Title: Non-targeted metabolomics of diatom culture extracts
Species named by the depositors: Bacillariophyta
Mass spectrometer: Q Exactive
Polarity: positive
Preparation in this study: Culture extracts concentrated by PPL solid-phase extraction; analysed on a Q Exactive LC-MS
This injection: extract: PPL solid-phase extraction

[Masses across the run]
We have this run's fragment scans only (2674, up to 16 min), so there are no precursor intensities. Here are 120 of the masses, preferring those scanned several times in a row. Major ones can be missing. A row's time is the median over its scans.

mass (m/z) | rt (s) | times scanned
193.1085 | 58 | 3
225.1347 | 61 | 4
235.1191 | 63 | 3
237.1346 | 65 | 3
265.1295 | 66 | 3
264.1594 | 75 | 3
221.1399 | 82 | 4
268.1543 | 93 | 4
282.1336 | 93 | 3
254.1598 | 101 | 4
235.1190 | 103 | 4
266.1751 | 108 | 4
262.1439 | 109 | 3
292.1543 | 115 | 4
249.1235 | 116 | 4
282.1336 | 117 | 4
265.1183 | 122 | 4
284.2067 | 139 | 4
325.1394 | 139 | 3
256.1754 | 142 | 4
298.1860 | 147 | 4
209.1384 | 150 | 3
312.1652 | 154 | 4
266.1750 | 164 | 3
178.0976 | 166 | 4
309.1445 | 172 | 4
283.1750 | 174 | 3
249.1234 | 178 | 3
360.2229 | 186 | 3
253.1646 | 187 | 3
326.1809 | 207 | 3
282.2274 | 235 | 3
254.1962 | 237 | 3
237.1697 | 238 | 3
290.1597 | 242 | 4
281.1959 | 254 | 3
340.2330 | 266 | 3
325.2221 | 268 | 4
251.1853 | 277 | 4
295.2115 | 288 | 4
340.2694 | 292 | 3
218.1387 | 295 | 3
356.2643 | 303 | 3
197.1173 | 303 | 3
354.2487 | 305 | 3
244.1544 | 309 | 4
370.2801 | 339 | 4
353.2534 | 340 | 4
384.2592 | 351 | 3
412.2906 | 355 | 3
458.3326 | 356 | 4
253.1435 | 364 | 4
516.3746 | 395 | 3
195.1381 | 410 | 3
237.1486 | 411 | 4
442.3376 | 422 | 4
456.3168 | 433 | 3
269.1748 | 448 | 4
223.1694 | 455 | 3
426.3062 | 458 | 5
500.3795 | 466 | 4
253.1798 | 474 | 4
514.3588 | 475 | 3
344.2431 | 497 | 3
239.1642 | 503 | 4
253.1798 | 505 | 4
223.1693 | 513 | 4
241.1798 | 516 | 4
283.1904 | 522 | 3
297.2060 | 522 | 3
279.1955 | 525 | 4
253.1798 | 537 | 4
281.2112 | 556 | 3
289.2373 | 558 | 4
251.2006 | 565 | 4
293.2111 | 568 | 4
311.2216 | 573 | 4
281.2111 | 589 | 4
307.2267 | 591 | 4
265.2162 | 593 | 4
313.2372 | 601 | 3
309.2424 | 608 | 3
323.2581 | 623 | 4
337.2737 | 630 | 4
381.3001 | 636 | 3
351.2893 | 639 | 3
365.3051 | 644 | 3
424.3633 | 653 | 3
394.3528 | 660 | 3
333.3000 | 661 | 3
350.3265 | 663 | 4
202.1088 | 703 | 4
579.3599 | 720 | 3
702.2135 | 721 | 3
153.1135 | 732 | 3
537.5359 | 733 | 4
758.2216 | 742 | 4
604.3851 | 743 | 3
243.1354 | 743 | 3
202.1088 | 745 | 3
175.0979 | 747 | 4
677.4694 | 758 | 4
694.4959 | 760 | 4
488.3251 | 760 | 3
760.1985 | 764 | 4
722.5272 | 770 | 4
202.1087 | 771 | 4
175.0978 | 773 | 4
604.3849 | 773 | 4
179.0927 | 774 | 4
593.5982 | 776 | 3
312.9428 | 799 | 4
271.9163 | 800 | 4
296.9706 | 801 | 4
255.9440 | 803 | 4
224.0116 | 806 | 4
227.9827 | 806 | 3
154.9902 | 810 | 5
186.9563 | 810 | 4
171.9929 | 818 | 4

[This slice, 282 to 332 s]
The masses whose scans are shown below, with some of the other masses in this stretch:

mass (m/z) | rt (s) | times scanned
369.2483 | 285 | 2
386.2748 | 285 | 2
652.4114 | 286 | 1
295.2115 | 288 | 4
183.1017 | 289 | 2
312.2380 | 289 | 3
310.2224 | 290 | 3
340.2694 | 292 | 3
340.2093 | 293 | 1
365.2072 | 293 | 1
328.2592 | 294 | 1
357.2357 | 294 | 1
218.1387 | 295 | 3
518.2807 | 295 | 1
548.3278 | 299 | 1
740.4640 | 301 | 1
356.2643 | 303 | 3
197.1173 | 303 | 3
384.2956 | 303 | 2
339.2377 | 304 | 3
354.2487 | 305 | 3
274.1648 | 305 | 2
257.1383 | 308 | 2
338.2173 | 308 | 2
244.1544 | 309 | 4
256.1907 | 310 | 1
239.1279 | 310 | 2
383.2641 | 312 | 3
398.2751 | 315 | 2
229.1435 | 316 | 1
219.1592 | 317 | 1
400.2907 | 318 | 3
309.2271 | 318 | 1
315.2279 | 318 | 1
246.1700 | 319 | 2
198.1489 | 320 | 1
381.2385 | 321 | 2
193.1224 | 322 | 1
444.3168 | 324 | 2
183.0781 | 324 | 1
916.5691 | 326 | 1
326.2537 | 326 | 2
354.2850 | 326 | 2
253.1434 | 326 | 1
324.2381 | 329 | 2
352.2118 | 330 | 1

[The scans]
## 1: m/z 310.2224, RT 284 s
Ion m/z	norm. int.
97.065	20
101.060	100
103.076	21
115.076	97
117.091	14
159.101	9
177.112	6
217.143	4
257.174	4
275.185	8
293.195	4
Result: Ion C14H32NO6+, likely [M+NH4]+ of C14H28O6; structure open.
Peaks:
  97.065 = C6H9O+
  101.060 = C5H9O2+
  103.076 = C5H11O2+
  115.076 = C6H11O2+
  117.091 = C6H13O2+
  159.101 = C8H15O3+
  177.112 = C8H17O4+
  217.143 = C11H21O4+

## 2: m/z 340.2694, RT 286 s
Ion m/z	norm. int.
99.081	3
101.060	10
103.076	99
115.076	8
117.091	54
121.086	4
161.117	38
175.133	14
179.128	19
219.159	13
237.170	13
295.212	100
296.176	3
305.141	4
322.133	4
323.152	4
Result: Tentative composition C16H38NO6+.
Peaks:
  101.060 = C5H9O2+
  103.076 = C5H11O2+
  115.076 = C6H11O2+
  117.091 = C6H13O2+
  161.117 = C8H17O3+
  175.133 = C9H19O3+
  179.128 = C8H19O4+
  237.170 = C11H25O5+
  295.212 = C14H31O6+

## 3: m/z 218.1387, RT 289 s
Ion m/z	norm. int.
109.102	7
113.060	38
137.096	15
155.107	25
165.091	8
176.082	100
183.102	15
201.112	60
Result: Ion C10H20NO4+, likely [M+NH4]+ of C10H16O4; structure open.
Peaks:
  109.102 = C8H13+
  113.060 = C6H9O2+
  137.096 = C9H13O+
  155.107 = C9H15O2+
  165.091 = C10H13O2+
  183.102 = C10H15O3+
  201.112 = C10H17O4+

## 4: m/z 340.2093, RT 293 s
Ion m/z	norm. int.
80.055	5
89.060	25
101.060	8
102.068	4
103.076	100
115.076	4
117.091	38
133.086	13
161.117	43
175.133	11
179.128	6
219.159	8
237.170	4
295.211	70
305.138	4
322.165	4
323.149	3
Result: Small ions: 161.117 C8H17O3+, 133.086 C6H13O3+, 117.091 C6H13O2+, 103.076 C5H11O2+, 101.060 C5H9O2+, 89.060 C4H9O2+. Often a marker: 89.060 (polyethylene glycol unit); isomers are possible.

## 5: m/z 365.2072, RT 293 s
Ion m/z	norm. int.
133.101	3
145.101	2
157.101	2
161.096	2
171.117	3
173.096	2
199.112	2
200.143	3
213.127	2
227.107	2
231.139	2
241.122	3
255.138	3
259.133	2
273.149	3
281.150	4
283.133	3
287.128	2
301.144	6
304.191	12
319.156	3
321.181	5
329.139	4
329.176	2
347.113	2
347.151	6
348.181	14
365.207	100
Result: Losses from the precursor: NH3 to 348.181. Small ions: 173.096 C12H13O+, 145.101 C11H13+, 133.101 C10H13+.

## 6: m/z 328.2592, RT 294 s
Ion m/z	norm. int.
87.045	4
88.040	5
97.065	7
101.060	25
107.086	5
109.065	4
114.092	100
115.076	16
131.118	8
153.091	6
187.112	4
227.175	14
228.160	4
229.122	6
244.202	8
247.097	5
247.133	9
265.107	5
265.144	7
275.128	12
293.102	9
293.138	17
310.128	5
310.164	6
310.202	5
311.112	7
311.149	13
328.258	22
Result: Ion C17H34N3O3+, likely [M+H]+ of C17H33N3O3; structure open. Likely class: Fatty Acyls. A better scan would help confirm this.
Peaks:
  87.045 = C4H7O2+
  88.040 = C3H6NO2+
  97.065 = C6H9O+
  101.060 = C5H9O2+
  107.086 = C8H11+
  109.065 = C7H9O+
  114.092 = C6H12NO+
  115.076 = C6H11O2+
  131.118 = C6H15N2O+
  153.091 = C9H13O2+
  227.175 = C12H23N2O2+
  228.160 = C12H22NO3+
  244.202 = C12H26N3O2+
  328.258 = C17H34N3O3+ precursor

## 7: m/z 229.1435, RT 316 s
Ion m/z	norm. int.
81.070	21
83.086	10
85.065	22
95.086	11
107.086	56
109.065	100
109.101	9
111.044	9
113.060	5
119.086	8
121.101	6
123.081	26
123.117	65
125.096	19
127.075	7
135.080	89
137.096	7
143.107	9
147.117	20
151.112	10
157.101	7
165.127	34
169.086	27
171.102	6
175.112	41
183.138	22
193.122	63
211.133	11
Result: Ion formula C12H21O4+; adduct and structure open.
Peaks:
  81.070 = C6H9+
  83.086 = C6H11+
  85.065 = C5H9O+
  95.086 = C7H11+
  107.086 = C8H11+
  109.065 = C7H9O+
  109.101 = C8H13+
  111.044 = C6H7O2+
  113.060 = C6H9O2+
  119.086 = C9H11+
  123.117 = C9H15+
  125.096 = C8H13O+
  127.075 = C7H11O2+
  135.080 = C9H11O+
  137.096 = C9H13O+
  143.107 = C8H15O2+
  147.117 = C11H15+
  151.112 = C10H15O+
  157.101 = C12H13+
  165.127 = C11H17O+
  169.086 = C9H13O3+
  171.102 = C9H15O3+
  175.112 = C12H15O+
  183.138 = C11H19O2+
  193.122 = C12H17O2+
  211.133 = C12H19O3+

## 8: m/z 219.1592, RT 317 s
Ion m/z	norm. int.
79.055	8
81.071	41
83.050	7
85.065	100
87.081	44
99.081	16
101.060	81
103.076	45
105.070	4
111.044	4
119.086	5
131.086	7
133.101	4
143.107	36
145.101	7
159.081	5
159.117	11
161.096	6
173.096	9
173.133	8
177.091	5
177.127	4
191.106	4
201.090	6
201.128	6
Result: Ion formula C11H23O4+; adduct and structure open.
Peaks:
  79.055 = C6H7+
  81.071 = C6H9+
  83.050 = C5H7O+
  85.065 = C5H9O+
  87.081 = C5H11O+
  99.081 = C6H11O+
  101.060 = C5H9O2+
  103.076 = C5H11O2+
  105.070 = C8H9+
  119.086 = C9H11+
  131.086 = C10H11+
  143.107 = C8H15O2+

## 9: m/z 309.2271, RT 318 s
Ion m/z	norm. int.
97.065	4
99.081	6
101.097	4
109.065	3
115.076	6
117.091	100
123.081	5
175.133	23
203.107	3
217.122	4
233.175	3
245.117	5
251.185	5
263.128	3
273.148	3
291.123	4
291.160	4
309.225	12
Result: Ion C15H33O6+, likely [M+H]+ of C15H32O6; structure open.
Candidates for C15H32O6 [M+H]+, with the chance of each:
  PPG (5), CC(O)COC(C)COC(C)COC(C)COC(C)CO, p=19%
  OCCCOCCCOCCCOCCCOCCCO, p=10%
  CC(O)COCC(C)OC(C)COCC(C)OC(C)CO, p=8%
  CC(O)COC(C)COCC(C)OCC(C)OCC(C)O, p=5%
  CC(O)COCC(C)OCC(C)OCC(C)OCC(C)O (in silico), p=3%
  other, p=55%
Peaks:
  97.065 = C6H9O+
  99.081 = C6H11O+
  101.097 = C6H13O+
  115.076 = C6H11O2+
  117.091 = C6H13O2+
  175.133 = C9H19O3+
  251.185 = C12H27O5+
  309.225 = C15H33O6+ precursor

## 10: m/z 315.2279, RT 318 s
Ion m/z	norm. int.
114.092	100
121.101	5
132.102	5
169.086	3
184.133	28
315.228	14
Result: Ion C16H31N2O4+, likely [M+H]+ of C16H30N2O4; structure open.
Candidates for C16H30N2O4 [M+H]+, with the chance of each:
  CCCCNC(=O)CCCCC(=O)NCCCCCC(=O)O (in silico), p=21%
  other, p=79%
Peaks:
  114.092 = C6H12NO+
  132.102 = C6H14NO2+
  184.133 = C10H18NO2+
  315.228 = C16H31N2O4+ precursor

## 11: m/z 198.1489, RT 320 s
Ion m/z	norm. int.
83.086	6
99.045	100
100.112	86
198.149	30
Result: Ion formula C11H20NO2+; adduct and structure open.
Peaks:
  83.086 = C6H11+
  99.045 = C5H7O2+
  100.112 = C6H14N+
  198.149 = C11H20NO2+ precursor

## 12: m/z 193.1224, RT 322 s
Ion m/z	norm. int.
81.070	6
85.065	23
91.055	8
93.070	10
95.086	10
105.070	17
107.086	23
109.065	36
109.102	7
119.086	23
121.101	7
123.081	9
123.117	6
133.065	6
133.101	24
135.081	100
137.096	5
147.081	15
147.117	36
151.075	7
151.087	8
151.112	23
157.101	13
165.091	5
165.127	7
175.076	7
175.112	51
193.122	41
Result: Ion formula C12H17O2+; adduct and structure open.
Peaks:
  81.070 = C6H9+
  85.065 = C5H9O+
  91.055 = C7H7+
  93.070 = C7H9+
  95.086 = C7H11+
  105.070 = C8H9+
  107.086 = C8H11+
  109.065 = C7H9O+
  109.102 = C8H13+
  119.086 = C9H11+
  123.117 = C9H15+
  133.065 = C9H9O+
  133.101 = C10H13+
  135.081 = C9H11O+
  137.096 = C9H13O+
  147.081 = C10H11O+
  147.117 = C11H15+
  151.075 = C9H11O2+
  151.112 = C10H15O+
  157.101 = C12H13+
  165.091 = C10H13O2+
  165.127 = C11H17O+
  175.112 = C12H15O+
  193.122 = C12H17O2+ precursor

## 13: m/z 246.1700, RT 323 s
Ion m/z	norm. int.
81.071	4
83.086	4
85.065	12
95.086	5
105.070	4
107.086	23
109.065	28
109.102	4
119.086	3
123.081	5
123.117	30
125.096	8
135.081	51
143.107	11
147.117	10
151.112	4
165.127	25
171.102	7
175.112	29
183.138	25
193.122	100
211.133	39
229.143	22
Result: Ion formula C12H24NO4+; adduct and structure open.
Peaks:
  85.065 = C5H9O+
  95.086 = C7H11+
  105.070 = C8H9+
  107.086 = C8H11+
  109.065 = C7H9O+
  123.117 = C9H15+
  125.096 = C8H13O+
  135.081 = C9H11O+
  143.107 = C8H15O2+
  147.117 = C11H15+
  151.112 = C10H15O+
  165.127 = C11H17O+
  171.102 = C9H15O3+
  175.112 = C12H15O+
  183.138 = C11H19O2+
  193.122 = C12H17O2+
  211.133 = C12H19O3+
  229.143 = C12H21O4+

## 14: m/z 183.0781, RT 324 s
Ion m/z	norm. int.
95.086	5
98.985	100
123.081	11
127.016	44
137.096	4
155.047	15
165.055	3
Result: Triethyl phosphate, CCOP(=O)(OCC)OCC; C6H15O4P, [M+H]+. No standard was run.
Candidates for C6H15O4P [M+H]+, with the chance of each:
  Triethyl phosphate, CCOP(=O)(OCC)OCC, p=97%
  other, p=3%
Peaks:
  98.985 = H4O4P+
  127.016 = C2H8O4P+
  155.047 = C4H12O4P+

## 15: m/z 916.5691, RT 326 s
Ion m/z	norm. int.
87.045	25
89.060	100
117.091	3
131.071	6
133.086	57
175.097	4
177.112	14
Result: [M+NH4]+ of C40H82O21, probably OCCOCCOCCOCCOCCOCCOCCOCCOCCOCCOCCOCCOCCOCCOCCOCCOCCOCCOCCOCCO.
Candidates for C40H82O21 [M+NH4]+, with the chance of each:
  OCCOCCOCCOCCOCCOCCOCCOCCOCCOCCOCCOCCOCCOCCOCCOCCOCCOCCOCCOCCO, p=77%
  other, p=23%
Peaks:
  87.045 = C4H7O2+
  89.060 = C4H9O2+ from *CCOCCO
  131.071 = C6H11O3+
  133.086 = C6H13O3+ from *CCOCCOCCO
  177.112 = C8H17O4+ from *CCOCCOCCOCCO

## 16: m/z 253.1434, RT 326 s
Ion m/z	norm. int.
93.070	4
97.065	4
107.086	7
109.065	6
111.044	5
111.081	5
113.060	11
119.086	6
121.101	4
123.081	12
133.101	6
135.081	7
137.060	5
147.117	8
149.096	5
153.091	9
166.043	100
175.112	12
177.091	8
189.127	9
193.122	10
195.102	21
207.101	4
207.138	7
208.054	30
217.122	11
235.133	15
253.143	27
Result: Ion C14H21O4+, likely [M+H]+ of C14H20O4; structure open. Much of the strong signal is not assigned to this ion.

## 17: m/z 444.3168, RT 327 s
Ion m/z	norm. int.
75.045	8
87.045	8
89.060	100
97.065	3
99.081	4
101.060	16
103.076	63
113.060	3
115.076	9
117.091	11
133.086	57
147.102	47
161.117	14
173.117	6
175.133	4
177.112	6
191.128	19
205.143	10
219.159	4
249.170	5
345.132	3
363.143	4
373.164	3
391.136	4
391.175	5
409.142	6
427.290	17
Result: Ion C20H46NO9+, likely [M+NH4]+ of C20H42O9; structure open.
Peaks:
  75.045 = C3H7O2+
  87.045 = C4H7O2+
  89.060 = C4H9O2+
  101.060 = C5H9O2+
  103.076 = C5H11O2+
  115.076 = C6H11O2+
  117.091 = C6H13O2+
  133.086 = C6H13O3+
  147.102 = C7H15O3+
  161.117 = C8H17O3+
  173.117 = C9H17O3+
  177.112 = C8H17O4+
  191.128 = C9H19O4+
  205.143 = C10H21O4+
  427.290 = C20H43O9+

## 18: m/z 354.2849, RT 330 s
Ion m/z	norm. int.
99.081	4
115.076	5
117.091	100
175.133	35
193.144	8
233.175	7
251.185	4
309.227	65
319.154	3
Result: Ion C17H40NO6+, likely [M+NH4]+ of C17H36O6; structure open.
Candidates for C17H36O6 [M+NH4]+, with the chance of each:
  CCOCC(C)OCC(C)OCC(C)OCC(C)OCC(C)O, p=43%
  CCOC(C)COC(C)COC(C)COC(C)COC(C)CO, p=11%
  CCOCCCOCCCOCCCOCCCOCCCO (in silico), p=3%
  other, p=43%
Peaks:
  115.076 = C6H11O2+
  117.091 = C6H13O2+
  175.133 = C9H19O3+
  193.144 = C9H21O4+
  251.185 = C12H27O5+
  309.227 = C15H33O6+

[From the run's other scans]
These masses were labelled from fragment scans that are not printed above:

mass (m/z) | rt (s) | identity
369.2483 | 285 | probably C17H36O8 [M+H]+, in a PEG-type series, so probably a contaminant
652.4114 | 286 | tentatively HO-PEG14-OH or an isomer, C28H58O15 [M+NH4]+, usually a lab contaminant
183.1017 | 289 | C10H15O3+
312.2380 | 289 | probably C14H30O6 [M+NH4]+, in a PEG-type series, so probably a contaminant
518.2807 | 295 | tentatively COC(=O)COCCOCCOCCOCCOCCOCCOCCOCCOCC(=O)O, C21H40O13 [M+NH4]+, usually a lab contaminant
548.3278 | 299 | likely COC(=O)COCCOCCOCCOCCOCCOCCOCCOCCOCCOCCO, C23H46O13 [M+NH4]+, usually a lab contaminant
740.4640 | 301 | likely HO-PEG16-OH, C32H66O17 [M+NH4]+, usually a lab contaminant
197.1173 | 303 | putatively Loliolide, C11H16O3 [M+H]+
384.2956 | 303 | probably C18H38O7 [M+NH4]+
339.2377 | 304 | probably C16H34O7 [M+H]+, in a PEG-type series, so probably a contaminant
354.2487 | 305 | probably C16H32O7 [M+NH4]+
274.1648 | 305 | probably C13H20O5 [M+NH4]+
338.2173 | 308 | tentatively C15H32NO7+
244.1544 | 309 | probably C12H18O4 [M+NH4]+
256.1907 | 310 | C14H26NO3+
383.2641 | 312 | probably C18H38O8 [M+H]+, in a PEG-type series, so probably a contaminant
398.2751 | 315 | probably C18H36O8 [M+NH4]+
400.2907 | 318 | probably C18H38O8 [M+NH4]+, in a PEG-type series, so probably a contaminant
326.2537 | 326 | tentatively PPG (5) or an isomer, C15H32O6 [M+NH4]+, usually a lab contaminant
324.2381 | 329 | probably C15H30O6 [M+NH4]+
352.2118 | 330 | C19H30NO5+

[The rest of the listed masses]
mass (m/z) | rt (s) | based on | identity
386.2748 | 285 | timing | probably [M+NH4]+ of the molecule that gives 369.2483 (C17H36O8), in a PEG-type series, so probably a contaminant
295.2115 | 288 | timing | probably [M+H]+ of the molecule that gives 312.2380 (C14H30O6), in a PEG-type series, so probably a contaminant
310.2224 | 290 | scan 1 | probably C14H28O6 [M+NH4]+
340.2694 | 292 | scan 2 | tentatively C16H38NO6+
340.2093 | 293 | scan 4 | unknown
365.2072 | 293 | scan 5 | unknown
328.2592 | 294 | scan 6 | probably C17H33N3O3 [M+H]+
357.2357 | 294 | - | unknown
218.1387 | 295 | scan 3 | probably C10H16O4 [M+NH4]+
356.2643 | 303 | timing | probably [M+NH4]+ of the molecule that gives 339.2377 (C16H34O7), in a PEG-type series, so probably a contaminant
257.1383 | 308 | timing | probably [M+H]+ of the molecule that gives 274.1648 (C13H20O5)
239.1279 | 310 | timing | probably [M+H-H2O]+ of the molecule that gives 274.1648 (C13H20O5)
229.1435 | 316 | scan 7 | C12H21O4+
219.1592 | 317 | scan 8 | C11H23O4+
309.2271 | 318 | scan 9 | probably C15H32O6 [M+H]+, in a PEG-type series, so probably a contaminant
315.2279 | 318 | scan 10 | probably C16H30N2O4 [M+H]+
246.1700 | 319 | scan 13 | C12H24NO4+
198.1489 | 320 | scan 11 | C11H20NO2+
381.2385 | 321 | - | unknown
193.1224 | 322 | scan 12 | C12H17O2+
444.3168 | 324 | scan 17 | probably C20H42O9 [M+NH4]+, in a PEG-type series, so probably a contaminant
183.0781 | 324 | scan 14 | Triethyl phosphate, C6H15O4P [M+H]+, usually a lab contaminant
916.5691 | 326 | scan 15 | likely OCCOCCOCCOCCOCCOCCOCCOCCOCCOCCOCCOCCOCCOCCOCCOCCOCCOCCOCCOCCO, C40H82O21 [M+NH4]+, usually a lab contaminant
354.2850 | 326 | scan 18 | probably C17H36O6 [M+NH4]+
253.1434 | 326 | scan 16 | probably C14H20O4 [M+H]+ (the spectrum may be mixed)

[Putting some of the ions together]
- At 285 s, 2 masses probably come from one molecule, C17H36O8, in a PEG-type series, so probably a contaminant: 369.2483 [M+H]+ and 386.2748 [M+NH4]+.
- At 289 s, 2 masses probably come from one molecule, C14H30O6, in a PEG-type series, so probably a contaminant: 312.2380 [M+NH4]+ and 295.2115 [M+H]+.
- At 304 s, 2 masses probably come from one molecule, C16H34O7, in a PEG-type series, so probably a contaminant: 339.2377 [M+H]+ and 356.2643 [M+NH4]+.
- At 305 s, 3 masses probably come from one molecule, C13H20O5: 274.1648 [M+NH4]+, 257.1383 [M+H]+ and 239.1279 [M+H-H2O]+.